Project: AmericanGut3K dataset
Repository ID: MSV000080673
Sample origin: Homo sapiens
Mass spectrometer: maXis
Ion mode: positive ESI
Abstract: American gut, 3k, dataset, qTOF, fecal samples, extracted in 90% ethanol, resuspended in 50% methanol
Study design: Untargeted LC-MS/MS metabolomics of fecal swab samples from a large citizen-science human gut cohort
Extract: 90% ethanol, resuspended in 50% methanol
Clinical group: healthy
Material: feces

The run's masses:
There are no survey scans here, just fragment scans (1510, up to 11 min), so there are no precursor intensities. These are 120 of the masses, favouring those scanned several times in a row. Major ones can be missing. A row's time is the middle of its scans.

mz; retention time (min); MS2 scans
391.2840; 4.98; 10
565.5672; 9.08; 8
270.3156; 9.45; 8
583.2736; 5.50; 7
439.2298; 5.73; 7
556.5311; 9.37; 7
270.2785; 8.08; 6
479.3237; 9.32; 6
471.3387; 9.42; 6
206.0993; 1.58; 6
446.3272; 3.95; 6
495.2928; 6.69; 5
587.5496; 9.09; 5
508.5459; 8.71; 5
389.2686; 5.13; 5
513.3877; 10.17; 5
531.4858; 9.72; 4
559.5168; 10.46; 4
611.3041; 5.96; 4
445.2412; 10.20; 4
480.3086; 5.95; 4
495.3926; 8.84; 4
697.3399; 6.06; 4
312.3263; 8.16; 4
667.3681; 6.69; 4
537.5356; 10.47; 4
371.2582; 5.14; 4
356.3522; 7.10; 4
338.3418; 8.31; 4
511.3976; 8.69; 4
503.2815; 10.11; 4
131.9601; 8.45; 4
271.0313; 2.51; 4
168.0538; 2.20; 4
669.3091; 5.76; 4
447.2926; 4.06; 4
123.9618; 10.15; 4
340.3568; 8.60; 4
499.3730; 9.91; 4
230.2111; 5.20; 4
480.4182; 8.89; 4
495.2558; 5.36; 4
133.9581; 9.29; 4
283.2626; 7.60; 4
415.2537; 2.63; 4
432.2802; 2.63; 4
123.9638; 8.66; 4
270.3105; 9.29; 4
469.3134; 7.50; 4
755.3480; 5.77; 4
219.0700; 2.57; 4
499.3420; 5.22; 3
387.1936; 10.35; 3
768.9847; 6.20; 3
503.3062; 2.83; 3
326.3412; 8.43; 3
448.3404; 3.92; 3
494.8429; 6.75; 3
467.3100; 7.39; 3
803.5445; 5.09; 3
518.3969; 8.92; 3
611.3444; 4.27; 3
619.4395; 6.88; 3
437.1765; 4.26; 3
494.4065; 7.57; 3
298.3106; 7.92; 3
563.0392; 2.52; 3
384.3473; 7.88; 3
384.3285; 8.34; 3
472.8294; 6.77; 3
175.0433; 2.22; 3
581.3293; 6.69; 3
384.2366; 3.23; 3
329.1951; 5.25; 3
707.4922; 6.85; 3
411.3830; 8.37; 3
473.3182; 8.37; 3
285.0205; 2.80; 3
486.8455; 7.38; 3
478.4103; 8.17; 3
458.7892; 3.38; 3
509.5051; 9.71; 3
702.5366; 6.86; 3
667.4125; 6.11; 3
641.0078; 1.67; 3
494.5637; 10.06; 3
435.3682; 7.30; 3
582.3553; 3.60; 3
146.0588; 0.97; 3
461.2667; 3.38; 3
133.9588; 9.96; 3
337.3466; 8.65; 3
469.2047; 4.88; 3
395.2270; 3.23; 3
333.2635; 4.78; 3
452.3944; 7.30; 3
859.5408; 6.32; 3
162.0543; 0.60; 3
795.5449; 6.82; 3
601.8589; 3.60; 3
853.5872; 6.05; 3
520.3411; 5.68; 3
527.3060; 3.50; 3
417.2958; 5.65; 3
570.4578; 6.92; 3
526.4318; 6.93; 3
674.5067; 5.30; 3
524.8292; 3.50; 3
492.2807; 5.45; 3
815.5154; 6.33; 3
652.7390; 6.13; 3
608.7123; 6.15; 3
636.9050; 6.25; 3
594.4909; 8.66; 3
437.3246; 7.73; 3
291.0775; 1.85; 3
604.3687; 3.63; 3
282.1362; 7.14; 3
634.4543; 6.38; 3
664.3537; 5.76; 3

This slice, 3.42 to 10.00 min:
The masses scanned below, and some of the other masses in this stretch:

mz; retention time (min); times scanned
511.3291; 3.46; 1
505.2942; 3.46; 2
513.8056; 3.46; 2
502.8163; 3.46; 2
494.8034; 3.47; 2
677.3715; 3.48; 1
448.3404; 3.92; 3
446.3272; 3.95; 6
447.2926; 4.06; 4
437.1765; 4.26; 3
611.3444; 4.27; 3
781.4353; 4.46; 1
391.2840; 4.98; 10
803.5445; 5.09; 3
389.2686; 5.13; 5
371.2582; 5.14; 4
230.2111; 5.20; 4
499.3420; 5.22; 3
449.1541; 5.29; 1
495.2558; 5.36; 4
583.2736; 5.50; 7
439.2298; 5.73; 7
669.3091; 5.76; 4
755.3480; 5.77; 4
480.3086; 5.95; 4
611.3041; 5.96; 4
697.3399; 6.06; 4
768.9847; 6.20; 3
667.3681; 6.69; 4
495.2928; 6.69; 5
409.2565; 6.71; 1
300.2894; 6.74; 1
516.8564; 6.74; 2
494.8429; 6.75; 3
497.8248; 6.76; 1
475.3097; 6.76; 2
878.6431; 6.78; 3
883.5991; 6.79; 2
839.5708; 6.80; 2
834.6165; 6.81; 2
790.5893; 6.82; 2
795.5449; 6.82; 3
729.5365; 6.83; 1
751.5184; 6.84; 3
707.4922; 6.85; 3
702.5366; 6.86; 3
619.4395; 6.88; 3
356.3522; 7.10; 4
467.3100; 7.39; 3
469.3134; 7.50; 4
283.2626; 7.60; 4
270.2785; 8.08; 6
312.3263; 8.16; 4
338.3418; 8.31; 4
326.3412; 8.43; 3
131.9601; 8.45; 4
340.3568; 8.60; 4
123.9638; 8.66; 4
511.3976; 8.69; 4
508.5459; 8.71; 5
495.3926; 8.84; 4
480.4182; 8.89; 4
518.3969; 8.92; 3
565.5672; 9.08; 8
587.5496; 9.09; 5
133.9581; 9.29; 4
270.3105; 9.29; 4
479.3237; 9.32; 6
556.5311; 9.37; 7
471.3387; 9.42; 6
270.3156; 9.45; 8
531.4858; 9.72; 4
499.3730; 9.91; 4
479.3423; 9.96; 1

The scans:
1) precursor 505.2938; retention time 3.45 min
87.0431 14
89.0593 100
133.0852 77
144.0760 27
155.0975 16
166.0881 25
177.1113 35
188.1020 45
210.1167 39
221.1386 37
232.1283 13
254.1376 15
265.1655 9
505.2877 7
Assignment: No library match. Formula: undetermined. Low-mass fragments fit 144.0760 C5H10N3O2+, 89.0593 C4H9O2+, 87.0431 C4H7O2+.

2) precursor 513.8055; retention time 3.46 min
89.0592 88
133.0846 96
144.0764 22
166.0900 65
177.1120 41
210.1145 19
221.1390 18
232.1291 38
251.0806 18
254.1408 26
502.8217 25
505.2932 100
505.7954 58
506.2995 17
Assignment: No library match. Formula: undetermined. Low-mass fragments fit 89.0592 C4H9O2+.

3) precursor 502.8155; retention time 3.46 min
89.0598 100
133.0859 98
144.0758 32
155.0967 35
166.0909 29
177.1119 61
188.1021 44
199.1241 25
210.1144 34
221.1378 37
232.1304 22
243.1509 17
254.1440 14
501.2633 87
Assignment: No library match. Formula: undetermined. Low-mass fragments fit 144.0758 C5H10N3O2+, 133.0859 C6H13O3+, 89.0598 C4H9O2+.

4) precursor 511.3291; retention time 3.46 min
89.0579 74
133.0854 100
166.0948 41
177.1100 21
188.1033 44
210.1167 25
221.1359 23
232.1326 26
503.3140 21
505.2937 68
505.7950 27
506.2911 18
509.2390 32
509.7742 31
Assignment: Best ion formula, uncertain: C28H47O8+. A better scan would help confirm this. Much of the strong signal is not assigned to this ion.

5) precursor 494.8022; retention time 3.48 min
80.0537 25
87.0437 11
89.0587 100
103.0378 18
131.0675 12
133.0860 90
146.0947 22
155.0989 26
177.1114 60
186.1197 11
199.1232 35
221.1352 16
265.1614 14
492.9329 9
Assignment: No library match. Formula: undetermined. Low-mass fragments fit 133.0860 C6H13O3+, 103.0378 C4H7O3+, 89.0587 C4H9O2+, 87.0437 C4H7O2+.

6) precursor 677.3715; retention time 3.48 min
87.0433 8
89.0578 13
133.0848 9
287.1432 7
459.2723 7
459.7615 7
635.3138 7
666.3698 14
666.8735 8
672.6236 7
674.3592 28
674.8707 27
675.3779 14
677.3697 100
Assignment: Best ion formula, uncertain: C31H58NaO14+. Another ion of the same compound would help confirm this.

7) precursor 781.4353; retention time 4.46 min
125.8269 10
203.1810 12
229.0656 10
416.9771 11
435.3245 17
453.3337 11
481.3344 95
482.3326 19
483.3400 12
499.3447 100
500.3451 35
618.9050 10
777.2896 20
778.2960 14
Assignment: Best ion formula, uncertain: C41H65O14+.
Annotated peaks:
  499.3447 = C24H51O10+
  481.3344 = C24H49O9+
  453.3337 = C30H45O3+
  435.3245 = C30H43O2+
  229.0656 = C17H9O+

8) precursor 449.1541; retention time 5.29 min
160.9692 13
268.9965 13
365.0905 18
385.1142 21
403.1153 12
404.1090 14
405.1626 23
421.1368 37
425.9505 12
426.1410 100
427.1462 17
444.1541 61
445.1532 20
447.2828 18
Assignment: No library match. Formula: undetermined. Mass differences fit CO2 to 405.1626.

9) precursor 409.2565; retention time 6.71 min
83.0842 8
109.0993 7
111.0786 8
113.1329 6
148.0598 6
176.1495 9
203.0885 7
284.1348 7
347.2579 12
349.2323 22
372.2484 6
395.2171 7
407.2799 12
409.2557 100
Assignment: Best ion formula, uncertain: C21H38NaO6+. A better scan would help confirm this.

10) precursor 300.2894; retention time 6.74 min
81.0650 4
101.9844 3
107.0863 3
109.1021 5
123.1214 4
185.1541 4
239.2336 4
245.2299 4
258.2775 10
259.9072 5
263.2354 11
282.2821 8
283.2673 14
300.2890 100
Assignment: Ion formula C18H38NO2+; adduct and structure open.

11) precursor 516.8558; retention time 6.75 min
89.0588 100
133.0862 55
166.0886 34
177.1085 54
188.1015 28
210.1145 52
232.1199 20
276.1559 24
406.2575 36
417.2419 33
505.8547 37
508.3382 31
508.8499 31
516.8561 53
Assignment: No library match. Formula: undetermined. Low-mass fragments fit 133.0862 C6H13O3+, 89.0588 C4H9O2+.

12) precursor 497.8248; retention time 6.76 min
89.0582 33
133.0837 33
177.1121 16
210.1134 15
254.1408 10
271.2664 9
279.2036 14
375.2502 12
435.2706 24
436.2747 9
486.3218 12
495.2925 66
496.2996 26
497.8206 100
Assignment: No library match. Formula: undetermined.

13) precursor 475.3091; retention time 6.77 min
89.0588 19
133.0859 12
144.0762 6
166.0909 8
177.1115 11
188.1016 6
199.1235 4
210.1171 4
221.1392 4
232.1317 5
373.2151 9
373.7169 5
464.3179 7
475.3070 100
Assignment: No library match. Formula: undetermined. Low-mass fragments fit 133.0859 C6H13O3+, 89.0588 C4H9O2+.

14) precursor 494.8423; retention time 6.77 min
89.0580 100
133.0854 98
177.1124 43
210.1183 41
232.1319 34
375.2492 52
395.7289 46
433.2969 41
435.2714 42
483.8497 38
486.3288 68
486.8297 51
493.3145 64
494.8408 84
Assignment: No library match. Formula: undetermined.

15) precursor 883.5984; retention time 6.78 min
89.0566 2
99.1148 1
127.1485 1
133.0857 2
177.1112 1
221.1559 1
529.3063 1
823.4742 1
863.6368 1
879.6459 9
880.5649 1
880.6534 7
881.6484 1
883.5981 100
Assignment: Best ion formula, uncertain: C43H88NaO16+. Another ion of the same compound would help confirm this.

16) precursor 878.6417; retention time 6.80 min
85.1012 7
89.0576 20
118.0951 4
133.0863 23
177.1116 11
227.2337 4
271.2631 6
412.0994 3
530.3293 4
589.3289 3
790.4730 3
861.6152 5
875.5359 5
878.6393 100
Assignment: Best ion formula, uncertain: C43H92NO16+.

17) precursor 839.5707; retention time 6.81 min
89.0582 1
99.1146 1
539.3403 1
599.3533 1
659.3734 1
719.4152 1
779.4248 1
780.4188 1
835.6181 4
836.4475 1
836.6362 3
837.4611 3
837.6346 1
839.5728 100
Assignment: Best ion formula, uncertain: C41H84NaO15+. Another ion of the same compound would help confirm this.

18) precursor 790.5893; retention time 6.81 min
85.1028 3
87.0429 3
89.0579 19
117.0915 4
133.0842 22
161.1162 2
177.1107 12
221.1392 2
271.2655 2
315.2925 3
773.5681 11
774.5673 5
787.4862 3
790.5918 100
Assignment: Ion formula C39H84NO14+; adduct and structure open. A better scan would help confirm this.

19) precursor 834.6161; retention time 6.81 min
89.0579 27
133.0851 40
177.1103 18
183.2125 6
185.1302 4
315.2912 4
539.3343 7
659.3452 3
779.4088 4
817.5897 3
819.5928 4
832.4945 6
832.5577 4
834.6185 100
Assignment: Best ion formula, uncertain: C41H88NO15+.

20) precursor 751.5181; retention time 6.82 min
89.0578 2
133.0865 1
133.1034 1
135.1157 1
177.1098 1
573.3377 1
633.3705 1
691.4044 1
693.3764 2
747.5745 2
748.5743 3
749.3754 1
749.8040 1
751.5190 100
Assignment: Best ion formula, uncertain: C37H76NaO13+. Another ion of the same compound would help confirm this.

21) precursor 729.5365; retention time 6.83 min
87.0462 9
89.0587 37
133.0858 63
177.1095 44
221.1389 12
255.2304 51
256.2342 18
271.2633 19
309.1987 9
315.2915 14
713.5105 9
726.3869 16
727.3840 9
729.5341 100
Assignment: Best ion formula, uncertain: C37H77O13+.
Annotated peaks:
  729.5341 = C37H77O13+ (precursor)
  271.2633 = C17H35O2+
  255.2304 = C16H31O2+
  221.1389 = C10H21O5+
  133.0858 = C6H13O3+
  89.0587 = C4H9O2+
Candidates for C37H76O13 [M+H]+, with the chance of each:
  0.14 CCCCCCCCCCCCCOCCOCCOCCOCCOCCOCCOCCOCCOCCOCCOCCOCCO
  0.05 CC(C)CCCCCCCCCCOCCOCCOCCOCCOCCOCCOCCOCCOCCOCCOCCOCCO
  0.03 CCCCCCC(CCCCC)COCCOCCOCCOCCOCCOCCOCCOCCOCCOCCOCCOCCO
  0.03 CCCCCCCC(CCCCC)OCCOCCOCCOCCOCCOCCOCCOCCOCCOCCOCCOCCO
  0.75 none of these

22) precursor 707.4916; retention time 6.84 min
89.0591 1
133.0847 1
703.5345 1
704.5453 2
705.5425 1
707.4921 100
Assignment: Best ion formula, uncertain: C35H72NaO12+. Another ion of the same compound would help confirm this.

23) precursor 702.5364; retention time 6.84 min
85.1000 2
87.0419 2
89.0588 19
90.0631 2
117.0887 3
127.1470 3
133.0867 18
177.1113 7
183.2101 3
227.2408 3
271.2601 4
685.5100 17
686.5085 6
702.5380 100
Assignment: Ion C35H76NO12+, likely [M+NH4]+ of C35H72O12; structure open. A better scan would help confirm this.
Annotated peaks:
  702.5380 = C35H76NO12+ (precursor)
  685.5100 = C35H73O12+ (loss of NH3)
  183.2101 = C13H27+
  177.1113 = C8H17O4+
  127.1470 = C9H19+
  89.0588 = C4H9O2+
  85.1000 = C6H13+
Candidates for C35H72O12 [M+NH4]+, with the chance of each:
  0.13 CCCCCCCCCCCCCOCCOCCOCCOCCOCCOCCOCCOCCOCCOCCOCCO
  0.05 CC(C)CCCCCCCCCCOCCOCCOCCOCCOCCOCCOCCOCCOCCOCCOCCO
  0.82 none of these

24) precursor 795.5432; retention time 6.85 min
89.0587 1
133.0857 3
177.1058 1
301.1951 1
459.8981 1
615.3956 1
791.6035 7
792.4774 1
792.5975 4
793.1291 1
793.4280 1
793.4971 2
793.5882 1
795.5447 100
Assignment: Ion formula C39H80NaO14+; adduct and structure open. Another ion of the same compound would help confirm this.

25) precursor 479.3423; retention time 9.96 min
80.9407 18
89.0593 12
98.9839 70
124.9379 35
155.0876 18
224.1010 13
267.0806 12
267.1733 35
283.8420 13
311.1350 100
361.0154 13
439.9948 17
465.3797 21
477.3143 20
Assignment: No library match. Formula: undetermined. Low-mass fragments fit 89.0593 C4H9O2+.

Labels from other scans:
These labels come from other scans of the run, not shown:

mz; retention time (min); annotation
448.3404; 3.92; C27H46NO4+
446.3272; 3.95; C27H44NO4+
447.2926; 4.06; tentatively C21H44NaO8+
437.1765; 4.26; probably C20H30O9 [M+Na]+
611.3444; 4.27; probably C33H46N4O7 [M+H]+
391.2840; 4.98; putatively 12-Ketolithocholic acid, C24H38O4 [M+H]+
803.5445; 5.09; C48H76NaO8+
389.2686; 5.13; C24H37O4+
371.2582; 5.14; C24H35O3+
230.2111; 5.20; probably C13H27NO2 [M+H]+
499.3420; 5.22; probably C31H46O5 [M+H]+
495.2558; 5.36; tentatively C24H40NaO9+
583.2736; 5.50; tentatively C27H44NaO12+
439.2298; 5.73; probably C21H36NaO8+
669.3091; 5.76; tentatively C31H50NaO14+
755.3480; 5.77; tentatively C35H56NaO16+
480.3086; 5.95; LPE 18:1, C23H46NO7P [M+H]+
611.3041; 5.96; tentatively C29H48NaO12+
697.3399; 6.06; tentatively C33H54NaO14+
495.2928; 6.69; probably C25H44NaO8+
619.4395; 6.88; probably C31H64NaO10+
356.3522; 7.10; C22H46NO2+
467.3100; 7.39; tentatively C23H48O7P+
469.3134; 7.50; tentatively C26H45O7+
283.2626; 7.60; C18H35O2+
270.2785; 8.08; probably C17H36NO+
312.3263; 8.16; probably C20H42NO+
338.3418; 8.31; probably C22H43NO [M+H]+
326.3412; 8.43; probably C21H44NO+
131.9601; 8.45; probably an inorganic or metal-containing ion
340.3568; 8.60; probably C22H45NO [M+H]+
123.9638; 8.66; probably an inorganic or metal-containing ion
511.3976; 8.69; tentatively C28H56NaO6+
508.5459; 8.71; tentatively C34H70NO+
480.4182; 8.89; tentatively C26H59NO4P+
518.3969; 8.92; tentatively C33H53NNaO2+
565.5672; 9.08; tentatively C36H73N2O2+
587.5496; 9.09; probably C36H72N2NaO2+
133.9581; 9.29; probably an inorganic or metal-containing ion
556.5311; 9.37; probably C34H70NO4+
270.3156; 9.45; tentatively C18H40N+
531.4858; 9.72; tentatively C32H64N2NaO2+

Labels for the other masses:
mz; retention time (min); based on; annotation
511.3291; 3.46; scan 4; tentatively C28H47O8+ (the spectrum may be mixed)
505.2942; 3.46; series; likely a PEG-type polymer or detergent, in a series with steps of C2H4O
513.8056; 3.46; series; likely a PEG-type polymer or detergent, in a series with steps of C2H4O
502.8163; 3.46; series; likely a PEG-type polymer or detergent, in a series with steps of C2H4O
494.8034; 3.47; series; likely a PEG-type polymer or detergent, in a series with steps of C2H4O
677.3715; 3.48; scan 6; tentatively C31H58NaO14+
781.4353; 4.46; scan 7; tentatively C41H65O14+
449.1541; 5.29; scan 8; unknown
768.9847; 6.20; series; likely a PEG-type polymer or detergent, in a series with steps of C2H4O
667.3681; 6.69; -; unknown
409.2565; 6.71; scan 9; tentatively C21H38NaO6+
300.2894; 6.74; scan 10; probably C18H38NO2+
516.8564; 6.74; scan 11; unknown
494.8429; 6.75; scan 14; unknown
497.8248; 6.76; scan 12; unknown
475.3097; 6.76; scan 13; unknown
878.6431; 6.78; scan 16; tentatively C43H92NO16+, in a PEG-type series, so probably a contaminant
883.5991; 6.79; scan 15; tentatively C43H88NaO16+
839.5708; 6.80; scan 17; tentatively C41H84NaO15+
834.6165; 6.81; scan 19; tentatively C41H88NO15+, in a PEG-type series, so probably a contaminant
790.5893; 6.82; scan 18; probably C39H84NO14+, in a PEG-type series, so probably a contaminant
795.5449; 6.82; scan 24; probably C39H80NaO14+
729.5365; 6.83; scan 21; tentatively C37H77O13+
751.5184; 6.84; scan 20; tentatively C37H76NaO13+
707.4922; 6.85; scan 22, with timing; probably [M+Na]+ of the molecule that gives 702.5366 (C35H72O12), in a PEG-type series, so probably a contaminant
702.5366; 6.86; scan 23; probably C35H72O12 [M+NH4]+, in a PEG-type series, so probably a contaminant
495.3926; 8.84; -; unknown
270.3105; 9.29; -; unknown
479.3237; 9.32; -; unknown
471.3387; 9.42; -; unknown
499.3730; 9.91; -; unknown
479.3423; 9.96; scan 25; unknown

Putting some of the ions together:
- At 6.86 min, 2 masses probably come from one molecule, C35H72O12, in a PEG-type series, so probably a contaminant: 702.5366 [M+NH4]+ and 707.4922 [M+Na]+.